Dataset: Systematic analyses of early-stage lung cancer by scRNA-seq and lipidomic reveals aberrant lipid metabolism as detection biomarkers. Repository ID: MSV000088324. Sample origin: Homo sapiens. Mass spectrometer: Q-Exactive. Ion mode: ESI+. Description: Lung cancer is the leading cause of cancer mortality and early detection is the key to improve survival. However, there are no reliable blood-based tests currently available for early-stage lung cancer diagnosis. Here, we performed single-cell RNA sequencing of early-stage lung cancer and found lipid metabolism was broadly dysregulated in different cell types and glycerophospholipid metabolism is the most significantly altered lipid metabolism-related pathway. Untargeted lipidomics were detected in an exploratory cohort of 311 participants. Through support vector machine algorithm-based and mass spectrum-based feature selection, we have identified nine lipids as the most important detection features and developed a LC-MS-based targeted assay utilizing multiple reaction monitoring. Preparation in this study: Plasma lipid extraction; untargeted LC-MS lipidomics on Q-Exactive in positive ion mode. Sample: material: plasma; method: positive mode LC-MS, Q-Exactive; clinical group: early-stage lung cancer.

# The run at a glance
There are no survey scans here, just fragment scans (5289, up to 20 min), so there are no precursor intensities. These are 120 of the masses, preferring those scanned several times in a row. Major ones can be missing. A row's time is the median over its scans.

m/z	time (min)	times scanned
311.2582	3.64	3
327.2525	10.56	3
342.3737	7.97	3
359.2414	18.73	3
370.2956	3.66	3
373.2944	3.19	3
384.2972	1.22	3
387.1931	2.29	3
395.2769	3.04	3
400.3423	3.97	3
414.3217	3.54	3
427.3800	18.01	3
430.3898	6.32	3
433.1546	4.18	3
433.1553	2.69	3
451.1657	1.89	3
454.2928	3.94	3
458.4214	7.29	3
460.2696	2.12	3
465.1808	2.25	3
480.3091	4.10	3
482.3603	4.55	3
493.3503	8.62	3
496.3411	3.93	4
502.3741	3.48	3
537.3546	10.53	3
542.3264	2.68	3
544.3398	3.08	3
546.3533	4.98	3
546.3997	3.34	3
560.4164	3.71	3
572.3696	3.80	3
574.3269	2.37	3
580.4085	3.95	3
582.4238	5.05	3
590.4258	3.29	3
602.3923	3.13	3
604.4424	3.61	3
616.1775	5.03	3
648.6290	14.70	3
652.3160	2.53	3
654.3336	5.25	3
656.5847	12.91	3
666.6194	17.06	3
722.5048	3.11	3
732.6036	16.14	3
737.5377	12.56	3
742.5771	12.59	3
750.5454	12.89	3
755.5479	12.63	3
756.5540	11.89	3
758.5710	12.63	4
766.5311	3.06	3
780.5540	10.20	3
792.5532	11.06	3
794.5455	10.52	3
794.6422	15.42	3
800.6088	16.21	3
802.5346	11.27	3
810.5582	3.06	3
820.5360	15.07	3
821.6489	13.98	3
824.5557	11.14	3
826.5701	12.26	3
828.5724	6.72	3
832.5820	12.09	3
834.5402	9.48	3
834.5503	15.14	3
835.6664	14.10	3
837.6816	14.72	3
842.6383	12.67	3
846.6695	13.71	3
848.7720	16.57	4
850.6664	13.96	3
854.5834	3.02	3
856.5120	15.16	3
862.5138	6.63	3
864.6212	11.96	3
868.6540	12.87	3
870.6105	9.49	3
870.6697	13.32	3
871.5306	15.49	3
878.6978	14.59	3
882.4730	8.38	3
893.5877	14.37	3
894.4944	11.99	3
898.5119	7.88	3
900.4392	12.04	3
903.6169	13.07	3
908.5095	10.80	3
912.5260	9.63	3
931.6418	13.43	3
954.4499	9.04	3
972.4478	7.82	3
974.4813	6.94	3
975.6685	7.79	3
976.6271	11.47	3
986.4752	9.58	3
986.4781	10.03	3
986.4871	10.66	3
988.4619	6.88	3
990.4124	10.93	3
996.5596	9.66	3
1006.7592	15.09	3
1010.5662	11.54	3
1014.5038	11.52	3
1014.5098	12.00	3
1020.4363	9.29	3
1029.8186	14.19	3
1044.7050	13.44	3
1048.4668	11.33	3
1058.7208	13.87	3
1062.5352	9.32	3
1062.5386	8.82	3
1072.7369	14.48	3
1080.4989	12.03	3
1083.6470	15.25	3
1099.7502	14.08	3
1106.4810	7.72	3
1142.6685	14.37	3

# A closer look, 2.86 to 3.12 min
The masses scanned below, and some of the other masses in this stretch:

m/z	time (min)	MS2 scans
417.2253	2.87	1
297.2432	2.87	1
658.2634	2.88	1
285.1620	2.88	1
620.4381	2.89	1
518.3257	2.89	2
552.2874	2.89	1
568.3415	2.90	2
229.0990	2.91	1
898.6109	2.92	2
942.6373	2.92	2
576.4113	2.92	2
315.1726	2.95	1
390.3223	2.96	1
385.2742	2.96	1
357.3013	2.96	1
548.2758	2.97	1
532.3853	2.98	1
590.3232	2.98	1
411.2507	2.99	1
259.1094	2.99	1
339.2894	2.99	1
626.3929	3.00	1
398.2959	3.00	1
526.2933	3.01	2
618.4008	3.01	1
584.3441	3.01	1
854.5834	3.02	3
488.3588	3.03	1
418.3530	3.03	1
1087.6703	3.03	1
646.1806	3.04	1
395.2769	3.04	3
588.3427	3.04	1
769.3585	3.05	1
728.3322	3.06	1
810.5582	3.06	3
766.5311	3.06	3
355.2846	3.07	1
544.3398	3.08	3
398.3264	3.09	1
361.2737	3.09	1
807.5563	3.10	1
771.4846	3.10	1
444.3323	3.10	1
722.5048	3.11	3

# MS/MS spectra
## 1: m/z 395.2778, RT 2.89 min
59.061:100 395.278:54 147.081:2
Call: Composition C21H40NaO5+; not identified further. This ion alone may not settle the call. Some main peaks are unassigned, so the spectrum may be mixed.

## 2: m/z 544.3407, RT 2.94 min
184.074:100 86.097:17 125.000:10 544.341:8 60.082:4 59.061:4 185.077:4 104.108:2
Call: lysophosphatidylcholine; LPC 20:4; C28H50NO7P; [M+H]+.
Peaks: m/z 544.341 C28H51NO7P+ precursor; m/z 125.000 C2H6O4P+; m/z 86.097 C5H12N+; m/z 60.082 C3H10N+

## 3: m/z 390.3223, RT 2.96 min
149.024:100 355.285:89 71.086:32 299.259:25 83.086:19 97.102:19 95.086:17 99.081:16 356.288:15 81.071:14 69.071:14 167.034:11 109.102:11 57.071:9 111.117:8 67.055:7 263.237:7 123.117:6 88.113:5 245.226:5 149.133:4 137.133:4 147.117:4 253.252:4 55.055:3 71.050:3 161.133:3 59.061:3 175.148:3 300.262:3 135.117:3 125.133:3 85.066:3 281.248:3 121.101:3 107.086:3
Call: Likely formula C21H40O5 ([M+NH4]+, ion C21H44NO5+).
Peaks: m/z 355.285 C21H39O4+ (loss of H2O + NH3); m/z 299.259 C18H35O3+ (loss of C3H9NO2); m/z 263.237 C18H31O+; m/z 245.226 C18H29+; m/z 149.133 C11H17+; m/z 123.117 C9H15+; m/z 111.117 C8H15+; m/z 109.102 C8H13+; m/z 99.081 C6H11O+; m/z 97.102 C7H13+; m/z 95.086 C7H11+; m/z 83.086 C6H11+; m/z 81.071 C6H9+; m/z 71.086 C5H11+; m/z 69.071 C5H9+; m/z 67.055 C5H7+; m/z 57.071 C4H9+

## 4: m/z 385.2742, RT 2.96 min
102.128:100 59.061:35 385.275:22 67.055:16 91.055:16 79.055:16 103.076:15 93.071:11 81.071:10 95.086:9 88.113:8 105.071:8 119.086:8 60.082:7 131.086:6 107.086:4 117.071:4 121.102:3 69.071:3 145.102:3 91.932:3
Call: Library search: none. No formula scored well. By mass alone: 131.086 C10H11+, 119.086 C9H11+, 105.071 C8H9+, 102.128 C6H16N+, 95.086 C7H11+, 93.071 C7H9+, 91.055 C7H7+, 88.113 C5H14N+, 81.071 C6H9+, 79.055 C6H7+, 67.055 C5H7+, 60.082 C3H10N+, 59.061 C2H7N2+. Commonly read as 91.055 (benzyl or tropylium), though other structures fit.

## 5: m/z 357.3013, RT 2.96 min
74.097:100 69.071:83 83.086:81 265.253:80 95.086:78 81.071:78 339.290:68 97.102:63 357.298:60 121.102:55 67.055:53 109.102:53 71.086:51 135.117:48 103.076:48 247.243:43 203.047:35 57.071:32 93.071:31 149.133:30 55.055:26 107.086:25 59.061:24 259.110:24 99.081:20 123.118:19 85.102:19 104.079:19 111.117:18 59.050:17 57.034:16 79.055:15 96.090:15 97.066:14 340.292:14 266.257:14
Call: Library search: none. No formula scored well. By mass alone: 123.118 C9H15+, 121.102 C9H13+, 111.117 C8H15+, 109.102 C8H13+, 107.086 C8H11+, 97.102 C7H13+, 95.086 C7H11+, 93.071 C7H9+, 85.102 C6H13+, 83.086 C6H11+, 81.071 C6H9+, 79.055 C6H7+, 74.097 C4H12N+, 71.086 C5H11+, 69.071 C5H9+, 67.055 C5H7+, 59.061 C2H7N2+, 59.050 C3H7O+, 57.071 C4H9+, 57.034 C3H5O+, 55.055 C4H7+.

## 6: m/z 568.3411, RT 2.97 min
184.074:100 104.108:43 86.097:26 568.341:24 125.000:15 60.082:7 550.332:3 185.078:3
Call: [M+H]+ of LPC 22:6, C30H50NO7P (rule-based lipid annotation).
Peaks: m/z 568.341 C30H51NO7P+ precursor; m/z 125.000 C2H6O4P+; m/z 104.108 C5H14NO+; m/z 86.097 C5H12N+; m/z 60.082 C3H10N+

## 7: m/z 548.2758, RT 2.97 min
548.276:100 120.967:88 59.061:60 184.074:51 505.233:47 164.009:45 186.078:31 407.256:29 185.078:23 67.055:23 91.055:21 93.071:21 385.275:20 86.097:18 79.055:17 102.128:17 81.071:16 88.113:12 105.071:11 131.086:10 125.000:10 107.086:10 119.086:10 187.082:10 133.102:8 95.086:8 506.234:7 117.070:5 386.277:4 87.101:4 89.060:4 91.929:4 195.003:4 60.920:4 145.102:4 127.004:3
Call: Composition C27H44NNaO7P+; not identified further.
Peaks: m/z 548.276 C27H44NNaO7P+ precursor; m/z 505.233 C25H39NaO7P+ (loss of C2H5N); m/z 195.003 C3H9NaO6P+; m/z 186.078 C8H12NO4+; m/z 164.009 C2H8NNaO4P+; m/z 145.102 C11H13+; m/z 133.102 C10H13+; m/z 131.086 C10H11+; m/z 119.086 C9H11+; m/z 117.070 C9H9+; m/z 107.086 C8H11+; m/z 105.071 C8H9+; m/z 102.128 C6H16N+; m/z 95.086 C7H11+; m/z 93.071 C7H9+; m/z 91.055 C7H7+; m/z 88.113 C5H14N+; m/z 86.097 C5H12N+; m/z 81.071 C6H9+; m/z 79.055 C6H7+; m/z 67.055 C5H7+

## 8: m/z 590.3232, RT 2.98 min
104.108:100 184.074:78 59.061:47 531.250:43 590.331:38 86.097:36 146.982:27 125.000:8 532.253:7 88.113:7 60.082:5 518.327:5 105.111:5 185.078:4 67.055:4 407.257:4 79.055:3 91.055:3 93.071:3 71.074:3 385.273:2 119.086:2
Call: Comes out with scan 6, and the two masses fit one molecule, C30H50NO7P, as [M+H]+ there and [M+Na]+ here. A weak lead: LPC 22:6, C30H50NO7P, [M+Na]+.
Peaks: m/z 590.331 C30H50NNaO7P+ precursor; m/z 531.250 C27H41NaO7P+ (loss of C3H9N); m/z 146.982 C2H5NaO4P+; m/z 104.108 C5H14NO+; m/z 88.113 C5H14N+; m/z 86.097 C5H12N+; m/z 60.082 C3H10N+

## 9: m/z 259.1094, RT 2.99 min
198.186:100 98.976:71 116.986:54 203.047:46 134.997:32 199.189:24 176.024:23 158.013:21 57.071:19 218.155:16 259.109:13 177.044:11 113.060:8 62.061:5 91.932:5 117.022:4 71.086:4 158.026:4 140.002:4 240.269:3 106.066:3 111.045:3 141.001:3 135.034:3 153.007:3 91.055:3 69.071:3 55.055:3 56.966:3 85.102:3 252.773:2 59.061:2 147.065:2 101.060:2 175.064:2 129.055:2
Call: Ion formula probably C12H20O4P+. Some main peaks are unassigned, so the spectrum may be mixed.

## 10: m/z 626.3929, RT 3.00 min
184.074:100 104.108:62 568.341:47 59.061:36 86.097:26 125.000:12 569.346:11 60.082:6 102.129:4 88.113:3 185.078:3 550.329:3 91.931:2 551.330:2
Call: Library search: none. No formula scored well. By mass alone: 104.108 C5H14NO+, 86.097 C5H12N+, 60.082 C3H10N+, 59.061 C2H7N2+. Commonly read as 104.108 (choline), though other structures fit.

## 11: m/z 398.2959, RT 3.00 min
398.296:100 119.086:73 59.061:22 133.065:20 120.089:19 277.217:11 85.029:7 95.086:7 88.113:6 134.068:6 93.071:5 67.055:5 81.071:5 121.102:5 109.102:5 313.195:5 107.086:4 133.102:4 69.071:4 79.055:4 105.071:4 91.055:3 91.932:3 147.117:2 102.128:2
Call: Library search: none. No formula scored well. By mass alone: 133.102 C10H13+, 121.102 C9H13+, 119.086 C9H11+, 109.102 C8H13+, 107.086 C8H11+, 95.086 C7H11+, 93.071 C7H9+, 88.113 C5H14N+, 85.029 C4H5O2+, 81.071 C6H9+, 79.055 C6H7+, 69.071 C5H9+, 67.055 C5H7+, 59.061 C2H7N2+.

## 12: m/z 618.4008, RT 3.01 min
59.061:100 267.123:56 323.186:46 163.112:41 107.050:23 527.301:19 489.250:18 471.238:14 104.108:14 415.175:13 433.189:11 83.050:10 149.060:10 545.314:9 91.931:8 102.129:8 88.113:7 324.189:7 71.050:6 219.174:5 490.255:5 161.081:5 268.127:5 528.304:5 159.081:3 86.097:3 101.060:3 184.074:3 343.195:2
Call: Likely formula C35H52O8 ([M+NH4]+, ion C35H56NO8+).
Ranked candidates for C35H52O8 [M+NH4]+: 13% CC(C)(C)c1cc(CCC(=O)OCC(CO)(CO)COC(=O)CCc2cc(C(C)(C)C)c(O)c(C(C)(C)C)c2)ccc1O (in silico); 87% something else
Peaks: m/z 545.314 C31H45O8+ (loss of C4H11N); m/z 489.250 C27H37O8+ (loss of C8H19N); m/z 433.189 C23H29O8+ (loss of C12H27N); m/z 323.186 C18H27O5+; m/z 267.123 C14H19O5+; m/z 219.174 C15H23O+; m/z 163.112 C11H15O+; m/z 161.081 C7H13O4+; m/z 149.060 C9H9O2+; m/z 107.050 C7H7O+; m/z 83.050 C5H7O+; m/z 71.050 C4H7O+

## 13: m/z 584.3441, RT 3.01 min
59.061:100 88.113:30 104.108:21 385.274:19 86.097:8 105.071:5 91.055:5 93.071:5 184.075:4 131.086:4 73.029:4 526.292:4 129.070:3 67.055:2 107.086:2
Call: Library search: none. No formula scored well. By mass alone: 104.108 C5H14NO+, 88.113 C5H14N+, 86.097 C5H12N+, 59.061 C2H7N2+. Commonly read as 104.108 (choline), though other structures fit.

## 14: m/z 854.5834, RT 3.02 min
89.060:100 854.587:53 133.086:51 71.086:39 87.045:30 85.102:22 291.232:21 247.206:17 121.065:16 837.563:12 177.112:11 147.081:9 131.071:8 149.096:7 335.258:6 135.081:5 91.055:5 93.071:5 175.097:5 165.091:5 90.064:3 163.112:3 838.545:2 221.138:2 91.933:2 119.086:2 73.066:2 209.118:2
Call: [M+NH4]+ of C43H80O15; a weak lead is CCCCCCCCCc1ccc(OCCOCCOCCOCCOCCOCCOCCOCCOCCOCCOCCOCCOCCOCCO)cc1 or something close to it.
Ranked candidates for C43H80O15 [M+NH4]+: 33% CCCCCCCCCc1ccc(OCCOCCOCCOCCOCCOCCOCCOCCOCCOCCOCCOCCOCCOCCO)cc1; 6% CCC(C)CCC(CC)c1ccc(OCCOCCOCCOCCOCCOCCOCCOCCOCCOCCOCCOCCOCCOCCO)cc1; 4% CCCCCCC(C)(C)c1ccc(OCCOCCOCCOCCOCCOCCOCCOCCOCCOCCOCCOCCOCCOCCO)cc1; 57% something else
Peaks: m/z 854.587 C43H84NO15+ precursor; m/z 837.563 C43H81O15+ (loss of NH3); m/z 335.258 C21H35O3+; m/z 291.232 C19H31O2+; m/z 247.206 C17H27O+; m/z 177.112 C8H17O4+; m/z 175.097 C8H15O4+; m/z 165.091 C10H13O2+; m/z 149.096 C10H13O+; m/z 147.081 C10H11O+; m/z 135.081 C9H11O+; m/z 133.086 C6H13O3+; m/z 131.071 C6H11O3+; m/z 121.065 C8H9O+; m/z 93.071 C7H9+; m/z 91.055 C7H7+; m/z 89.060 C4H9O2+; m/z 87.045 C4H7O2+; m/z 85.102 C6H13+; m/z 71.086 C5H11+

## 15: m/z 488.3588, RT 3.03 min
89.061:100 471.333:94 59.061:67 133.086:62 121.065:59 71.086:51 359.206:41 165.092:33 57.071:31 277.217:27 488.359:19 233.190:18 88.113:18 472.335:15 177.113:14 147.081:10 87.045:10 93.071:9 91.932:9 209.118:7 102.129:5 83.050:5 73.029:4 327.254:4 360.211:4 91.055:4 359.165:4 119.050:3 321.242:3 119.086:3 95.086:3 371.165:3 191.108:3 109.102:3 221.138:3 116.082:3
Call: Likely CC(C)(C)CC(C)(C)c1ccc(OCCOCCOCCOCCOCCOCCO)cc1 (C26H46O7, [M+NH4]+). Likely class: Benzene and substituted derivatives.
Ranked candidates for C26H46O7 [M+NH4]+: 77% CC(C)(C)CC(C)(C)c1ccc(OCCOCCOCCOCCOCCOCCO)cc1; 23% something else
Peaks: m/z 488.359 C26H50NO7+ precursor; m/z 471.333 C26H47O7+ (loss of NH3); m/z 359.206 C18H31O7+ (loss of C8H19N); m/z 327.254 C19H35O4+ (loss of C7H15NO3); m/z 233.190 C16H25O+; m/z 209.118 C12H17O3+; m/z 165.092 C10H13O2+; m/z 147.081 C10H11O+; m/z 121.065 C8H9O+; m/z 93.071 C7H9+; m/z 91.055 C7H7+; m/z 87.045 C4H7O2+; m/z 83.050 C5H7O+; m/z 73.029 C3H5O2+; m/z 71.086 C5H11+; m/z 57.071 C4H9+

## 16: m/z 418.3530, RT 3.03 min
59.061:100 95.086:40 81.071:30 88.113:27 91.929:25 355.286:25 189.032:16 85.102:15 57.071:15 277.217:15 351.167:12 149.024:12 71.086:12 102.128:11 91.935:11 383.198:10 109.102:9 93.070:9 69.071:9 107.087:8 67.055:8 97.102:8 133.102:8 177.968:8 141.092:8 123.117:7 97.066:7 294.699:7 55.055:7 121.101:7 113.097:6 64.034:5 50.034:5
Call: Ion formula probably C23H48NO5+.

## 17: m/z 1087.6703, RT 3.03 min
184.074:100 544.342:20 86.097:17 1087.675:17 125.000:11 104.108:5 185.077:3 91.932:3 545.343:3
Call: Comes out with scan 2, and the two masses fit one molecule, C28H50NO7P, as [M+H]+ there and [2M+H]+ here. So this ion is probably C56H101N2O14P2+.
Peaks: m/z 1087.675 C56H101N2O14P2+ precursor; m/z 125.000 C2H6O4P+; m/z 104.108 C5H14NO+; m/z 86.097 C5H12N+

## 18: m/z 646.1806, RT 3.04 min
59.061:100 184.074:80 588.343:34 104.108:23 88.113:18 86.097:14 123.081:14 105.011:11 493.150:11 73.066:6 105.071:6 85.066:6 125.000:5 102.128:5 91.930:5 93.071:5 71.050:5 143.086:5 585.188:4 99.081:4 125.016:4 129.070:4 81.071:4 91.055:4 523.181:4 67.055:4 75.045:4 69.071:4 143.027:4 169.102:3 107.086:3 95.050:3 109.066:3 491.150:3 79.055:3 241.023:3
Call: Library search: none. No formula scored well. By mass alone: 105.071 C8H9+, 104.108 C5H14NO+, 102.128 C6H16N+, 88.113 C5H14N+, 86.097 C5H12N+, 59.061 C2H7N2+. Commonly read as 104.108 (choline), though other structures fit.

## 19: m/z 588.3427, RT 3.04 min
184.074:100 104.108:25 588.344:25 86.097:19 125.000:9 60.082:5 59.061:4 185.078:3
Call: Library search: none. Formula candidates: C35H46N3O5+, score 0.11. By mass alone: 104.108 C5H14NO+, 86.097 C5H12N+. Commonly read as 104.108 (choline), though other structures fit.

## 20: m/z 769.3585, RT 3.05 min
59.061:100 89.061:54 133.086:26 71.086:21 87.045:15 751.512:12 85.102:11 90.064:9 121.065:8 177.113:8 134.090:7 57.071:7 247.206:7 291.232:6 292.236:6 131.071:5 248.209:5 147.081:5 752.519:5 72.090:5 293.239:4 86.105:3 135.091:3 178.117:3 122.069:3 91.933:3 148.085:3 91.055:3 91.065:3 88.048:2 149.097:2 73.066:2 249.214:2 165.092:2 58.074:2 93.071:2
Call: Ion formula probably C39H50N6NaO9+. The call may need more than this one scan.
Peaks: m/z 147.081 C10H11O+; m/z 131.071 C6H11O3+; m/z 121.065 C8H9O+; m/z 87.045 C4H7O2+; m/z 85.102 C6H13+; m/z 71.086 C5H11+; m/z 59.061 C2H7N2+; m/z 57.071 C4H9+

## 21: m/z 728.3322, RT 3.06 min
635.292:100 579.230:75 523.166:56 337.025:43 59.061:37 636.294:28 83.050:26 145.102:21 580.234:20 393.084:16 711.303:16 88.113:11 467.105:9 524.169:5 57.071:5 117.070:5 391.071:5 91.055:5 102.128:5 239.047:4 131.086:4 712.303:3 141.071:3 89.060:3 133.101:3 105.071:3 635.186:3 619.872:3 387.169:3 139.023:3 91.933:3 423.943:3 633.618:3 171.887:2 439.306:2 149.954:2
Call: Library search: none. Formula candidates: C44H46N3O7+, score 0.10. By mass alone: 145.102 C11H13+, 117.070 C9H9+, 88.113 C5H14N+, 59.061 C2H7N2+, 57.071 C4H9+.

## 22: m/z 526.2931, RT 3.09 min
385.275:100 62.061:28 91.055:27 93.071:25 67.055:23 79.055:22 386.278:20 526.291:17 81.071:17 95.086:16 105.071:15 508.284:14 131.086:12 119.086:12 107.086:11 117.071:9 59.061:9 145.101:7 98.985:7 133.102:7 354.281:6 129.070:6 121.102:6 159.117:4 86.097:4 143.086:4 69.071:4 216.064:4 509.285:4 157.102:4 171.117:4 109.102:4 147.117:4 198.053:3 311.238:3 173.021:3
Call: lysophosphatidylethanolamine; LPE 22:6; C27H44NO7P; [M+H]+.
Peaks: m/z 526.291 C27H45NO7P+ precursor; m/z 508.284 C27H43NO6P+ (loss of H2O); m/z 159.117 C12H15+; m/z 145.101 C11H13+; m/z 143.086 C11H11+; m/z 133.102 C10H13+; m/z 131.086 C10H11+; m/z 129.070 C10H9+; m/z 121.102 C9H13+; m/z 119.086 C9H11+; m/z 117.071 C9H9+; m/z 107.086 C8H11+; m/z 105.071 C8H9+; m/z 98.985 H4O4P+; m/z 95.086 C7H11+; m/z 93.071 C7H9+; m/z 91.055 C7H7+; m/z 81.071 C6H9+; m/z 79.055 C6H7+; m/z 69.071 C5H9+; m/z 67.055 C5H7+; m/z 62.061 C2H8NO+

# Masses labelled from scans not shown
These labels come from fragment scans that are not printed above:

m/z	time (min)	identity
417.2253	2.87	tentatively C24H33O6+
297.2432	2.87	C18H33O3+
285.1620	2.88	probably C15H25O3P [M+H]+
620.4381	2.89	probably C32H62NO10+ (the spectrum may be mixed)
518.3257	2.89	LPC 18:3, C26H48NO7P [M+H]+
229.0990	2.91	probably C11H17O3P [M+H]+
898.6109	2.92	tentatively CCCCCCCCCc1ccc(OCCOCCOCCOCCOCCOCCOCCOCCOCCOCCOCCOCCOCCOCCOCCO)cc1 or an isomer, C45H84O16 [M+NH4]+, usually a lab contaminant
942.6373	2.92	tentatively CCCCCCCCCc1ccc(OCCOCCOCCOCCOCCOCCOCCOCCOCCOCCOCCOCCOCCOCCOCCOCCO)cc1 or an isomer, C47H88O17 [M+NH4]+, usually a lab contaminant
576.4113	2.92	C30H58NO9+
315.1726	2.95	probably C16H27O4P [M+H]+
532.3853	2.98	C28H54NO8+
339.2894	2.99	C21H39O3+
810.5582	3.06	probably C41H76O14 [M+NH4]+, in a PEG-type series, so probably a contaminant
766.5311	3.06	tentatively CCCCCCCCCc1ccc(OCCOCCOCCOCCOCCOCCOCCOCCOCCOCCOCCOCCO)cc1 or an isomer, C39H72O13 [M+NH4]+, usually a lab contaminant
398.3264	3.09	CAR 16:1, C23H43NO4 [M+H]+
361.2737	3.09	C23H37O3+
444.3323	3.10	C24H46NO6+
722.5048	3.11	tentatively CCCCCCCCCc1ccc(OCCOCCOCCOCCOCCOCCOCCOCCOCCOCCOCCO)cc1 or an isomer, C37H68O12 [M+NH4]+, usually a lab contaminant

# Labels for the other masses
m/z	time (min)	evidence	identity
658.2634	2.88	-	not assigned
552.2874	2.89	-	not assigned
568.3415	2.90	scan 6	LPC 22:6, C30H50NO7P [M+H]+
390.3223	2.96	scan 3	probably C21H40O5 [M+NH4]+
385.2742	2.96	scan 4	not assigned
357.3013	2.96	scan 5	not assigned
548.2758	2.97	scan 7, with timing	probably [M+Na]+ of the molecule that gives 526.2933 (LPE 22:6)
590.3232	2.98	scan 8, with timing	probably [M+Na]+ of the molecule that gives 568.3415 (LPC 22:6)
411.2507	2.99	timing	probably [M+K]+ of the molecule that gives 390.3223 (C21H40O5)
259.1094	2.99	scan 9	tentatively C12H20O4P+ (the spectrum may be mixed)
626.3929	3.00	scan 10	not assigned
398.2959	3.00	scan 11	not assigned
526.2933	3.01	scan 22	LPE 22:6, C27H44NO7P [M+H]+
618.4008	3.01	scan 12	probably C35H52O8 [M+NH4]+
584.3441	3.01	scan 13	not assigned
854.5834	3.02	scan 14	tentatively CCCCCCCCCc1ccc(OCCOCCOCCOCCOCCOCCOCCOCCOCCOCCOCCOCCOCCOCCO)cc1 or an isomer, C43H80O15 [M+NH4]+, usually a lab contaminant
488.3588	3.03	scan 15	likely CC(C)(C)CC(C)(C)c1ccc(OCCOCCOCCOCCOCCOCCO)cc1, C26H46O7 [M+NH4]+, usually a lab contaminant
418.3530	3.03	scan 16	tentatively C23H48NO5+
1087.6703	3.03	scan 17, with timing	probably [2M+H]+ of the molecule that gives 544.3398 (LPC 20:4)
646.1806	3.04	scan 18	not assigned
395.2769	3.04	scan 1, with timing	probably [M+Na]+ of the molecule that gives 390.3223 (C21H40O5)
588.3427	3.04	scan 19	not assigned
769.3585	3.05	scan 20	tentatively C39H50N6NaO9+
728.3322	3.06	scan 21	not assigned
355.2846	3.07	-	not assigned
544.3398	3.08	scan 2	LPC 20:4, C28H50NO7P [M+H]+
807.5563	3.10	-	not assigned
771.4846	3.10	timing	probably [M+Na]+ of the molecule that gives 766.5311 (C39H72O13), usually a lab contaminant

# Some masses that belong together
- At 2.90 min, 2 masses probably come from one molecule, LPC 22:6 (C30H50NO7P): 568.3415 [M+H]+ and 590.3232 [M+Na]+.
- At 2.96 min, 3 masses probably come from one molecule, C21H40O5: 390.3223 [M+NH4]+, 395.2769 [M+Na]+ and 411.2507 [M+K]+.
- At 3.01 min, 2 masses probably come from one molecule, LPE 22:6 (C27H44NO7P): 526.2933 [M+H]+ and 548.2758 [M+Na]+.
- At 3.06 min, 2 masses probably come from one molecule, tentatively CCCCCCCCCc1ccc(OCCOCCOCCOCCOCCOCCOCCOCCOCCOCCOCCOCCO)cc1 or an isomer (C39H72O13), usually a lab contaminant: 766.5311 [M+NH4]+ and 771.4846 [M+Na]+.
- At 3.08 min, 2 masses probably come from one molecule, LPC 20:4 (C28H50NO7P): 544.3398 [M+H]+ and 1087.6703 [2M+H]+.